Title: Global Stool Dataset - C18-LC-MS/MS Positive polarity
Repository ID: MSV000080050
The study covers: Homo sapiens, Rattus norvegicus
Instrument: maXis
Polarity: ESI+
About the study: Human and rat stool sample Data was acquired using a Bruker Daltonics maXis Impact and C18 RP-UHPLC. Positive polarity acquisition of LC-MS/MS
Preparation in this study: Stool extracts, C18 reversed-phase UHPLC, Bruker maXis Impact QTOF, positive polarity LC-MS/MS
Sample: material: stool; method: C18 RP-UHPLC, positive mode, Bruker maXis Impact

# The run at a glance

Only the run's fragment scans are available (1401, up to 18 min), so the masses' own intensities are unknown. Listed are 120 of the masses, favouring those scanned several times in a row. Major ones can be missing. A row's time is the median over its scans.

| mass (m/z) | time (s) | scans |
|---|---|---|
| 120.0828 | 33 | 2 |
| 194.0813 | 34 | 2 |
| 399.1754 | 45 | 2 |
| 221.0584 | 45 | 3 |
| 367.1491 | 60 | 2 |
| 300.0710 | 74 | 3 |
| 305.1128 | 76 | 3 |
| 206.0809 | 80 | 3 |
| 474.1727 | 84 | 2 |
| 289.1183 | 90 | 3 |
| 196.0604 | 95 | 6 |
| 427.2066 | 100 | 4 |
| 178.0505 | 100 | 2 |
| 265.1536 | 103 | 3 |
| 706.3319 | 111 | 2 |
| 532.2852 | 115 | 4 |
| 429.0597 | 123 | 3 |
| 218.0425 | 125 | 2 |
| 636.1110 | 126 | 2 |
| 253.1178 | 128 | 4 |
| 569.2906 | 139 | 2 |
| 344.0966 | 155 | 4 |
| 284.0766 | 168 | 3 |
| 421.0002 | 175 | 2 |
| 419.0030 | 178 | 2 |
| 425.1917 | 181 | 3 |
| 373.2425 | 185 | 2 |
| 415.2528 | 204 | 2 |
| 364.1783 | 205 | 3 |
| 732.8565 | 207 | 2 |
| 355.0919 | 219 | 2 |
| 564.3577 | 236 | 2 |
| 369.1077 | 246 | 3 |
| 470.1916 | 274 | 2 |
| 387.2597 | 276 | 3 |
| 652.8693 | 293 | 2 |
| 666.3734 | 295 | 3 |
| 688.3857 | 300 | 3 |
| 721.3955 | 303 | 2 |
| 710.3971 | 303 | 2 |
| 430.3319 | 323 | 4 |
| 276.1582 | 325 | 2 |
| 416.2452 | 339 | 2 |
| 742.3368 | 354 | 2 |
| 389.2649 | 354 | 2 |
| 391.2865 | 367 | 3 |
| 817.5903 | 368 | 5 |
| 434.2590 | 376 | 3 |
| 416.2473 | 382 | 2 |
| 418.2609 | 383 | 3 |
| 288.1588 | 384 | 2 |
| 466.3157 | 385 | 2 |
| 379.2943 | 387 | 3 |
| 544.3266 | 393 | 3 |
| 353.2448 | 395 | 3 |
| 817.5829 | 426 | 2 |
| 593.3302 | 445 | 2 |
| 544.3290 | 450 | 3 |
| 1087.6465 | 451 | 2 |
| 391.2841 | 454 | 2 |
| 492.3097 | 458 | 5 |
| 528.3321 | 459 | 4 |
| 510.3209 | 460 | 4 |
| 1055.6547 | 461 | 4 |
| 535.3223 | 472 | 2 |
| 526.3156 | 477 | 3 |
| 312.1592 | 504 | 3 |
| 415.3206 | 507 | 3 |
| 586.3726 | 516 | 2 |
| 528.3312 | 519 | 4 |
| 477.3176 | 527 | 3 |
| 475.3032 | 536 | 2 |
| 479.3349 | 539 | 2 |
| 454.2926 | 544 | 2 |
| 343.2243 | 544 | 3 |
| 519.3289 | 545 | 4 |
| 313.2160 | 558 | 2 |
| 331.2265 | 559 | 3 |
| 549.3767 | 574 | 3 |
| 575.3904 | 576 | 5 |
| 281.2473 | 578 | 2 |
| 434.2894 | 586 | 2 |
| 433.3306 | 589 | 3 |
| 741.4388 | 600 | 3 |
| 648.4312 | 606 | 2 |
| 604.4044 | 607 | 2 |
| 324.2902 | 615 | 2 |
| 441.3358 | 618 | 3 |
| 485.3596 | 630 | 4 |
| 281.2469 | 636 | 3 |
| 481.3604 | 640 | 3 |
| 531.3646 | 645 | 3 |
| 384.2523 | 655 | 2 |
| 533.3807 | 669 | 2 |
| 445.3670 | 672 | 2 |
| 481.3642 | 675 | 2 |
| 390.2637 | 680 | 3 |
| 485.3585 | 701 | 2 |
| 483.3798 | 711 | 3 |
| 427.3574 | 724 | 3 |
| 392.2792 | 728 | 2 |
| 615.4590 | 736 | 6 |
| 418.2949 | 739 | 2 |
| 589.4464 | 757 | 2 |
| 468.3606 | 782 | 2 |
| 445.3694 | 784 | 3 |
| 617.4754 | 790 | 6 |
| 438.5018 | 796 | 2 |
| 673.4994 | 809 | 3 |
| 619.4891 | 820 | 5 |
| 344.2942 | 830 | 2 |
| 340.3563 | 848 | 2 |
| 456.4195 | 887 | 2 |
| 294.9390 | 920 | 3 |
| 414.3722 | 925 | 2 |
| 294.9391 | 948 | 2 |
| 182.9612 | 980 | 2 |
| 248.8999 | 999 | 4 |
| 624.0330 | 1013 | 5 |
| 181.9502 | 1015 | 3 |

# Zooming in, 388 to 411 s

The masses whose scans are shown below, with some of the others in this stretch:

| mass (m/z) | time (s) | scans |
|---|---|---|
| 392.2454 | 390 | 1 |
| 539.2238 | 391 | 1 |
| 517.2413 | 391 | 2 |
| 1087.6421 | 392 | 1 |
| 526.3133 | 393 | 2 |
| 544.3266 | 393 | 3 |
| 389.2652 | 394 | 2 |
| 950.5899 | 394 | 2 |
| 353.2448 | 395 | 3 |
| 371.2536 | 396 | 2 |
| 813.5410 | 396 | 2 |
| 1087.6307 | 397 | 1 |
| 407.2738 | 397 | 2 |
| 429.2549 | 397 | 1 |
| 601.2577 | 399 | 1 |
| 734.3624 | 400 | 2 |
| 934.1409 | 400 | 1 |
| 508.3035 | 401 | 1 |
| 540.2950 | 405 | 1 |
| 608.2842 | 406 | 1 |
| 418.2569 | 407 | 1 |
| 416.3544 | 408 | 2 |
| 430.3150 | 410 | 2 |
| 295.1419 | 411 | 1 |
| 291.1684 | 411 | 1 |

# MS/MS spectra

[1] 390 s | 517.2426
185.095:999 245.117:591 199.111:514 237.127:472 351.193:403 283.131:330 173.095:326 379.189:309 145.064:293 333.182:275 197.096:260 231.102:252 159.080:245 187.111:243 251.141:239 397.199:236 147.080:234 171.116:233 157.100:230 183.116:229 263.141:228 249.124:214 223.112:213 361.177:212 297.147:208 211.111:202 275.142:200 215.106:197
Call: Likely formula C28H36O9 ([M+H]+, ion C28H37O9+).
Peak assignments: 145.064 = C10H9O+ | 147.080 = C10H11O+ | 157.100 = C12H13+ | 159.080 = C11H11O+ | 171.116 = C13H15+ | 173.095 = C12H13O+ | 183.116 = C14H15+ | 185.095 = C13H13O+ | 187.111 = C13H15O+ | 197.096 = C14H13O+ | 199.111 = C14H15O+ | 211.111 = C15H15O+ | 215.106 = C14H15O2+ | 223.112 = C16H15O+ | 231.102 = C14H15O3+ | 237.127 = C17H17O+ | 245.117 = C15H17O3+ | 251.141 = C18H19O+ | 263.141 = C19H19O+ | 275.142 = C20H19O+ | 283.131 = C18H19O3+ | 297.147 = C19H21O3+ | 333.182 = C23H25O2+ | 351.193 = C23H27O3+ | 379.189 = C24H27O4+ | 397.199 = C24H29O5+

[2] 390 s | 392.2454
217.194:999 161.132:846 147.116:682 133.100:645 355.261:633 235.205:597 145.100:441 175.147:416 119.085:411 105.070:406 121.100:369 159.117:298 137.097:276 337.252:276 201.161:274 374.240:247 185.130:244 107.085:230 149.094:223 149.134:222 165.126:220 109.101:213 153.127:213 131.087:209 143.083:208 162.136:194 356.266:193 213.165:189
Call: Best ion formula, uncertain: C22H34NO5+. This scan alone may not settle the call.
Peak assignments: 105.070 = C8H9+ | 107.085 = C8H11+ | 109.101 = C8H13+ | 119.085 = C9H11+ | 121.100 = C9H13+ | 133.100 = C10H13+ | 137.097 = C9H13O+ | 145.100 = C11H13+ | 147.116 = C11H15+ | 153.127 = C10H17O+ | 159.117 = C12H15+ | 161.132 = C12H17+ | 165.126 = C11H17O+ | 175.147 = C13H19+ | 213.165 = C16H21+ | 217.194 = C16H25+ | 235.205 = C16H27O+

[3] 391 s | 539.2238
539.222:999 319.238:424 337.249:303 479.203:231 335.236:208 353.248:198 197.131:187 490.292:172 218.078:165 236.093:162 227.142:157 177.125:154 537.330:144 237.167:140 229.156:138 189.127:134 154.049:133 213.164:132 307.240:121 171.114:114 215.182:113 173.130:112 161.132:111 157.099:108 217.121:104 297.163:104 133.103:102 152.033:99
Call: Appears at about the same time as scan 1, and together they fit one molecule, C28H36O9, as [M+H]+ there and [M+Na]+ here. So this ion is probably C28H36NaO9+.
Peak assignments: 161.132 = C12H17+ | 177.125 = C10H18NaO+ | 189.127 = C13H17O+ | 213.164 = C16H21+ | 217.121 = C14H17O2+ | 229.156 = C14H22NaO+ | 237.167 = C11H25O5+ | 353.248 = C24H33O2+ | 479.203 = C26H32NaO7+ | 539.222 = C28H36NaO9+ precursor

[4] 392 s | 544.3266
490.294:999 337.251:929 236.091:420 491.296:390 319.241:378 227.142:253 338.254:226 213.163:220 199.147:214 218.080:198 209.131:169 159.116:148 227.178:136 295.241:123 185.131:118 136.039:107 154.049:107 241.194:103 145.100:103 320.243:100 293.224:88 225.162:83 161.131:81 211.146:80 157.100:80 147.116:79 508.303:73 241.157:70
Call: The ion is C31H46NO7+.
Peak assignments: 136.039 = C7H6NO2+ | 145.100 = C11H13+ | 147.116 = C11H15+ | 154.049 = C7H8NO3+ | 157.100 = C12H13+ | 159.116 = C12H15+ | 161.131 = C12H17+ | 185.131 = C14H17+ | 199.147 = C15H19+ | 209.131 = C16H17+ | 211.146 = C16H19+ | 213.163 = C16H21+ | 218.080 = C12H12NO3+ | 225.162 = C17H21+ | 227.142 = C16H19O+ | 227.178 = C17H23+ | 236.091 = C12H14NO4+ | 241.157 = C17H21O+ | 241.194 = C18H25+ | 293.224 = C22H29+ | 295.241 = C22H31+ | 319.241 = C24H31+ | 337.251 = C24H33O+ | 490.294 = C31H40NO4+ | 508.303 = C31H42NO5+

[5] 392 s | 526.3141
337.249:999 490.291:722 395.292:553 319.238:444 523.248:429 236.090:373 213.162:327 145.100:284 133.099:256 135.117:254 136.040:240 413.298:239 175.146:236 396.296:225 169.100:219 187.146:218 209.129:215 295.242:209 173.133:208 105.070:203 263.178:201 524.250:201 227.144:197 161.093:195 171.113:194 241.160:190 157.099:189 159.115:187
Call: The ion is C31H44NO6+. Another ion of the same compound would help confirm this.
Peak assignments: 105.070 = C8H9+ | 135.117 = C10H15+ | 136.040 = C7H6NO2+ | 145.100 = C11H13+ | 157.099 = C12H13+ | 159.115 = C12H15+ | 169.100 = C13H13+ | 173.133 = C13H17+ | 187.146 = C14H19+ | 213.162 = C16H21+ | 227.144 = C16H19O+ | 236.090 = C12H14NO4+ | 263.178 = C20H23+ | 295.242 = C22H31+ | 319.238 = C24H31+ | 337.249 = C24H33O+ | 395.292 = C27H39O2+ | 490.291 = C31H40NO4+

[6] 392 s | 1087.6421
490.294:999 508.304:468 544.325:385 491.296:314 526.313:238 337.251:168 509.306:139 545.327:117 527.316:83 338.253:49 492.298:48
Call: The ion is C62H91N2O14+. Likely class: Steroids and steroid derivatives.
Candidates for C31H45NO7 [2M+H]+, with the chance of each: 18% CC(CCC(=O)Nc1ccc(O)c(C(=O)O)c1)C1CCC2C3C(O)CC4CC(O)CCC4(C)C3CC(O)C12C (in silico) | 82% not listed
Peak assignments: 337.251 = C24H33O+ | 490.294 = C31H40NO4+ | 508.304 = C31H42NO5+

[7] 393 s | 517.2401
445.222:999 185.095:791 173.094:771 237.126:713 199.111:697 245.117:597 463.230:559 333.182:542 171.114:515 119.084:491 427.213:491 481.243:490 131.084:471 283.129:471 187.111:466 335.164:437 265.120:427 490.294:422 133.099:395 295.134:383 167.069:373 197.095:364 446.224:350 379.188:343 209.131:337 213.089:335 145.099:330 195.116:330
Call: Likely formula C28H36O9 ([M+H]+, ion C28H37O9+). This scan alone may not settle the call.
Peak assignments: 119.084 = C9H11+ | 131.084 = C10H11+ | 133.099 = C10H13+ | 167.069 = C9H11O3+ | 185.095 = C13H13O+ | 187.111 = C13H15O+ | 195.116 = C15H15+ | 197.095 = C14H13O+ | 199.111 = C14H15O+ | 209.131 = C16H17+ | 213.089 = C14H13O2+ | 237.126 = C17H17O+ | 245.117 = C15H17O3+ | 265.120 = C18H17O2+ | 295.134 = C19H19O3+ | 333.182 = C23H25O2+ | 335.164 = C22H23O3+ | 379.188 = C24H27O4+ | 427.213 = C25H31O6+ | 445.222 = C25H33O7+ | 463.230 = C25H35O8+

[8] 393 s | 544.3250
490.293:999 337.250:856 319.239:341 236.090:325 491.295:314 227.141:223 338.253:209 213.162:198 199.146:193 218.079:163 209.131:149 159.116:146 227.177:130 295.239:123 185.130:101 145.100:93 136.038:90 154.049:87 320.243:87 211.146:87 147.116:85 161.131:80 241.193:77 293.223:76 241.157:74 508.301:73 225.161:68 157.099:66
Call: The ion is C31H46NO7+. Likely class: Steroids and steroid derivatives.
Peak assignments: 136.038 = C7H6NO2+ | 145.100 = C11H13+ | 147.116 = C11H15+ | 154.049 = C7H8NO3+ | 157.099 = C12H13+ | 159.116 = C12H15+ | 161.131 = C12H17+ | 185.130 = C14H17+ | 199.146 = C15H19+ | 209.131 = C16H17+ | 211.146 = C16H19+ | 213.162 = C16H21+ | 218.079 = C12H12NO3+ | 225.161 = C17H21+ | 227.141 = C16H19O+ | 227.177 = C17H23+ | 236.090 = C12H14NO4+ | 241.157 = C17H21O+ | 241.193 = C18H25+ | 293.223 = C22H29+ | 295.239 = C22H31+ | 319.239 = C24H31+ | 337.250 = C24H33O+ | 490.293 = C31H40NO4+ | 508.301 = C31H42NO5+

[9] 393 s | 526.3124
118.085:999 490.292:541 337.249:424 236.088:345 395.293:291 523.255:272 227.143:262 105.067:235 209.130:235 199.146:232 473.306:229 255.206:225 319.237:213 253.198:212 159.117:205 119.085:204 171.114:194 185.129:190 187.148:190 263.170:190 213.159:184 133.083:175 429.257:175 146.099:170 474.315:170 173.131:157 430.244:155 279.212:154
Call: Best ion formula, uncertain: C31H44NO6+. Another ion of the same compound would help confirm this.
Peak assignments: 118.085 = C5H12NO2+ | 159.117 = C12H15+ | 173.131 = C13H17+ | 187.148 = C14H19+ | 199.146 = C15H19+ | 227.143 = C16H19O+ | 279.212 = C21H27+ | 337.249 = C24H33O+ | 395.293 = C27H39O2+ | 490.292 = C31H40NO4+

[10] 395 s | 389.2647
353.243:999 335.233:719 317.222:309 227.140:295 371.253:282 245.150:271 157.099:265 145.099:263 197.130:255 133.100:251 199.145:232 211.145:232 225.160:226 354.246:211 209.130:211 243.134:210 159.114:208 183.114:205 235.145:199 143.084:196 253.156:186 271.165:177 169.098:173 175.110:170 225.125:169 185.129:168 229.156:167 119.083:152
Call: The ion is C24H37O4+. This scan alone may not settle the call. Much of the strong signal is not assigned to this ion.

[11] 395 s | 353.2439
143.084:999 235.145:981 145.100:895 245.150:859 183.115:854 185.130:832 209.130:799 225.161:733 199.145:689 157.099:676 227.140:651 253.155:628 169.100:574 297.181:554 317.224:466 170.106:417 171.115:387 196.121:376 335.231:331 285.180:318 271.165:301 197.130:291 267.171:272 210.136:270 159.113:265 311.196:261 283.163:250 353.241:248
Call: The ion is C24H33O2+. This scan alone may not settle the call. Much of the strong signal is not assigned to this ion.

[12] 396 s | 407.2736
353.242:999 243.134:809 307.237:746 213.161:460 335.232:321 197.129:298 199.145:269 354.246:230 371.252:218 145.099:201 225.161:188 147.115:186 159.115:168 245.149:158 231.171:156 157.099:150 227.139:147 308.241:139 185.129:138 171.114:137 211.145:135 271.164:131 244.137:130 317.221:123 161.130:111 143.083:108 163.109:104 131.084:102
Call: Losses from the precursor: 2 H2O to 371.252, 3 H2O to 353.242. Formula: undetermined. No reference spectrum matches.

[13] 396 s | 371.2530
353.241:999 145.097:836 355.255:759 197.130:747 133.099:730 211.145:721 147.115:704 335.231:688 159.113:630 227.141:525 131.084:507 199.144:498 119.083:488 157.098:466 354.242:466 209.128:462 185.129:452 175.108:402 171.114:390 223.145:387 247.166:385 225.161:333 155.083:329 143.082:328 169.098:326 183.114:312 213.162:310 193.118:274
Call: Losses from the precursor: H2O to 353.241, 2 H2O to 335.231. Tentative formulas, best first: C19H35N2O5+ 0.84. If right, neutral C19H34N2O5, [M+H]+. If C19H35N2O5+: fragments: 353.241 C19H33N2O4+, 335.231 C19H31N2O3+, 247.166 C11H23N2O4+, 227.141 C16H19O+, 225.161 C12H21N2O2+, 223.145 C12H19N2O2+, 213.162 C16H21+, 211.145 C11H19N2O2+, 209.128 C11H17N2O2+, 199.144 C10H19N2O2+, 193.118 C7H17N2O4+, 185.129 C9H17N2O2+, 175.108 C7H15N2O3+, 169.098 C8H13N2O2+, 159.113 C7H15N2O2+, 157.098 C7H13N2O2+, 145.097 C6H13N2O2+, 143.082 C6H11N2O2+, 131.084 C10H11+. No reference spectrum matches.

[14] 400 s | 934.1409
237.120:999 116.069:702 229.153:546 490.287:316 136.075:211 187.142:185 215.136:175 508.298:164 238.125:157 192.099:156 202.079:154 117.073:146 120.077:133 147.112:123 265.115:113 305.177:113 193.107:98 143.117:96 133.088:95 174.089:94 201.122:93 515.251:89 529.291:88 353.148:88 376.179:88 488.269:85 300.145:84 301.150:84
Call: [M+Na]+ of C27H44N7O20P3S; probably 3-Hydroxy-3-methylglutaryl-CoA, CC(O)(CC(=O)O)CC(=O)SCCNC(=O)CCNC(=O)C(O)C(C)(C)COP(=O)(O)OP(=O)(O)OCC1OC(n2cnc3c(N)ncnc32)C(O)C1OP(=O)(O)O or a near isomer. This scan alone may not settle the call.
Candidates for C27H44N7O20P3S [M+Na]+, with the chance of each: 40% 3-Hydroxy-3-methylglutaryl-CoA, CC(O)(CC(=O)O)CC(=O)SCCNC(=O)CCNC(=O)C(O)C(C)(C)COP(=O)(O)OP(=O)(O)OCC1OC(n2cnc3c(N)ncnc32)C(O)C1OP(=O)(O)O | 4% 3-Hydroxyadipyl-CoA, CC(C)(COP(=O)(O)OP(=O)(O)OCC1OC(n2cnc3c(N)ncnc32)C(O)C1OP(=O)(O)O)C(O)C(=O)NCCC(=O)NCCSC(=O)CC(O)CCC(=O)O | 56% not listed
Peak assignments: 116.069 = C5H10NO2+ | 143.117 = C7H15N2O+ | 147.112 = C6H15N2O2+

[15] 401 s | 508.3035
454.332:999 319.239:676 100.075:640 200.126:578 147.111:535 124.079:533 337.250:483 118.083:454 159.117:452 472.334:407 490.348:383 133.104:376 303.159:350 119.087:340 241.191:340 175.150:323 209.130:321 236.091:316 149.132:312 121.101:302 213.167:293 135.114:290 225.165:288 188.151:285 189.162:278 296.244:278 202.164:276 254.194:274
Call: By mass alone: 159.117 C12H15+, 149.132 C11H17+, 147.111 C6H15N2O2+, 121.101 C9H13+. Formula: undetermined. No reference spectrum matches.

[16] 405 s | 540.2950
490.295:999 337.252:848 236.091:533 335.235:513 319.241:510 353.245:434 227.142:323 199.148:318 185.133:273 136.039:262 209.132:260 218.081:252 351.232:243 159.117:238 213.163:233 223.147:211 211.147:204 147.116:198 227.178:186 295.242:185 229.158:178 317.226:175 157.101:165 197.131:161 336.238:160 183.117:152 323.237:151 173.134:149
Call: By mass alone: 159.117 C12H15+, 157.101 C12H13+. Tentative formulas, best first: C31H42NO7+ 0.25. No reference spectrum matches.

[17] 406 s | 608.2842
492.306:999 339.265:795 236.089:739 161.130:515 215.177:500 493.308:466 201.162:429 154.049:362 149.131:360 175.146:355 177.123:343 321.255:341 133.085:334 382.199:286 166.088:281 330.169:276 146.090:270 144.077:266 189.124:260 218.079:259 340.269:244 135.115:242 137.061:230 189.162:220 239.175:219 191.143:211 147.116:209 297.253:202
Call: Formula: undetermined. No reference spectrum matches.

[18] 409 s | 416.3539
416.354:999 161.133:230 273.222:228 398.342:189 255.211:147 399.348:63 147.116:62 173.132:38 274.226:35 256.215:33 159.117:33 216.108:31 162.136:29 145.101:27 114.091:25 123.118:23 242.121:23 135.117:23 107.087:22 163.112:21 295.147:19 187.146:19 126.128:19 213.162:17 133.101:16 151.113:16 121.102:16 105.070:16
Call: C27H45NO2, [M+H]+: Tomatidine or an isomer (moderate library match). CC1CCC2(NC1)OC1CC3C4CCC5CC(O)CCC5(C)C4CCC3(C)C1C2C.
Peak assignments: 126.128 = C8H16N+ | 133.101 = C10H13+ | 135.117 = C10H15+ | 145.101 = C11H13+ | 147.116 = C11H15+ | 159.117 = C12H15+ | 161.133 = C12H17+ | 163.112 = C11H15O+ | 173.132 = C13H17+ | 187.146 = C14H19+ | 213.162 = C16H21+ | 255.211 = C19H27+ | 273.222 = C19H29O+ | 398.342 = C27H44NO+ | 416.354 = C27H46NO2+ precursor

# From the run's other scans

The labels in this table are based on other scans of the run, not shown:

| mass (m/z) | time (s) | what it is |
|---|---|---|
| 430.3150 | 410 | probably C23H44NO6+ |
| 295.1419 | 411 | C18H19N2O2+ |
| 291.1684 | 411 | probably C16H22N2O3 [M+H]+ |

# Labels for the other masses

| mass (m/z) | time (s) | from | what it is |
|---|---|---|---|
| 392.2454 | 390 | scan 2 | tentatively C22H34NO5+ |
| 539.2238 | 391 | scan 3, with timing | probably [M+Na]+ of the molecule that gives 517.2413 (C28H36O9) |
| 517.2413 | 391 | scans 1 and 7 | probably C28H36O9 [M+H]+ |
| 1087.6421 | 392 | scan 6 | C62H91N2O14+ |
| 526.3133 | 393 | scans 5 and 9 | probably C31H44NO6+ |
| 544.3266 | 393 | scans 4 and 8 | C31H46NO7+ |
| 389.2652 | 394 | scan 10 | probably C24H37O4+ (the spectrum may be mixed) |
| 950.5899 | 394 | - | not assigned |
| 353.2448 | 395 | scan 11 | probably C24H33O2+ (the spectrum may be mixed) |
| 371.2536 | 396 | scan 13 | not assigned |
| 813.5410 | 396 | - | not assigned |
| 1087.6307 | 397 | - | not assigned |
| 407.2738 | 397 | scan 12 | not assigned |
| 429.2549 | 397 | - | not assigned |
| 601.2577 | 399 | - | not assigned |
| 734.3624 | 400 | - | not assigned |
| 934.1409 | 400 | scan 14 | likely 3-Hydroxy-3-methylglutaryl-CoA or an isomer, C27H44N7O20P3S [M+Na]+ |
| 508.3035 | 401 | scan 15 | not assigned |
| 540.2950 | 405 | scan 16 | not assigned |
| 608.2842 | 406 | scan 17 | not assigned |
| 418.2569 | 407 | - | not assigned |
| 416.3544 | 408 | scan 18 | tentatively Tomatidine or an isomer, C27H45NO2 [M+H]+ |

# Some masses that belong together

- At 391 s, 2 masses probably come from one molecule, C28H36O9: 517.2413 [M+H]+ and 539.2238 [M+Na]+.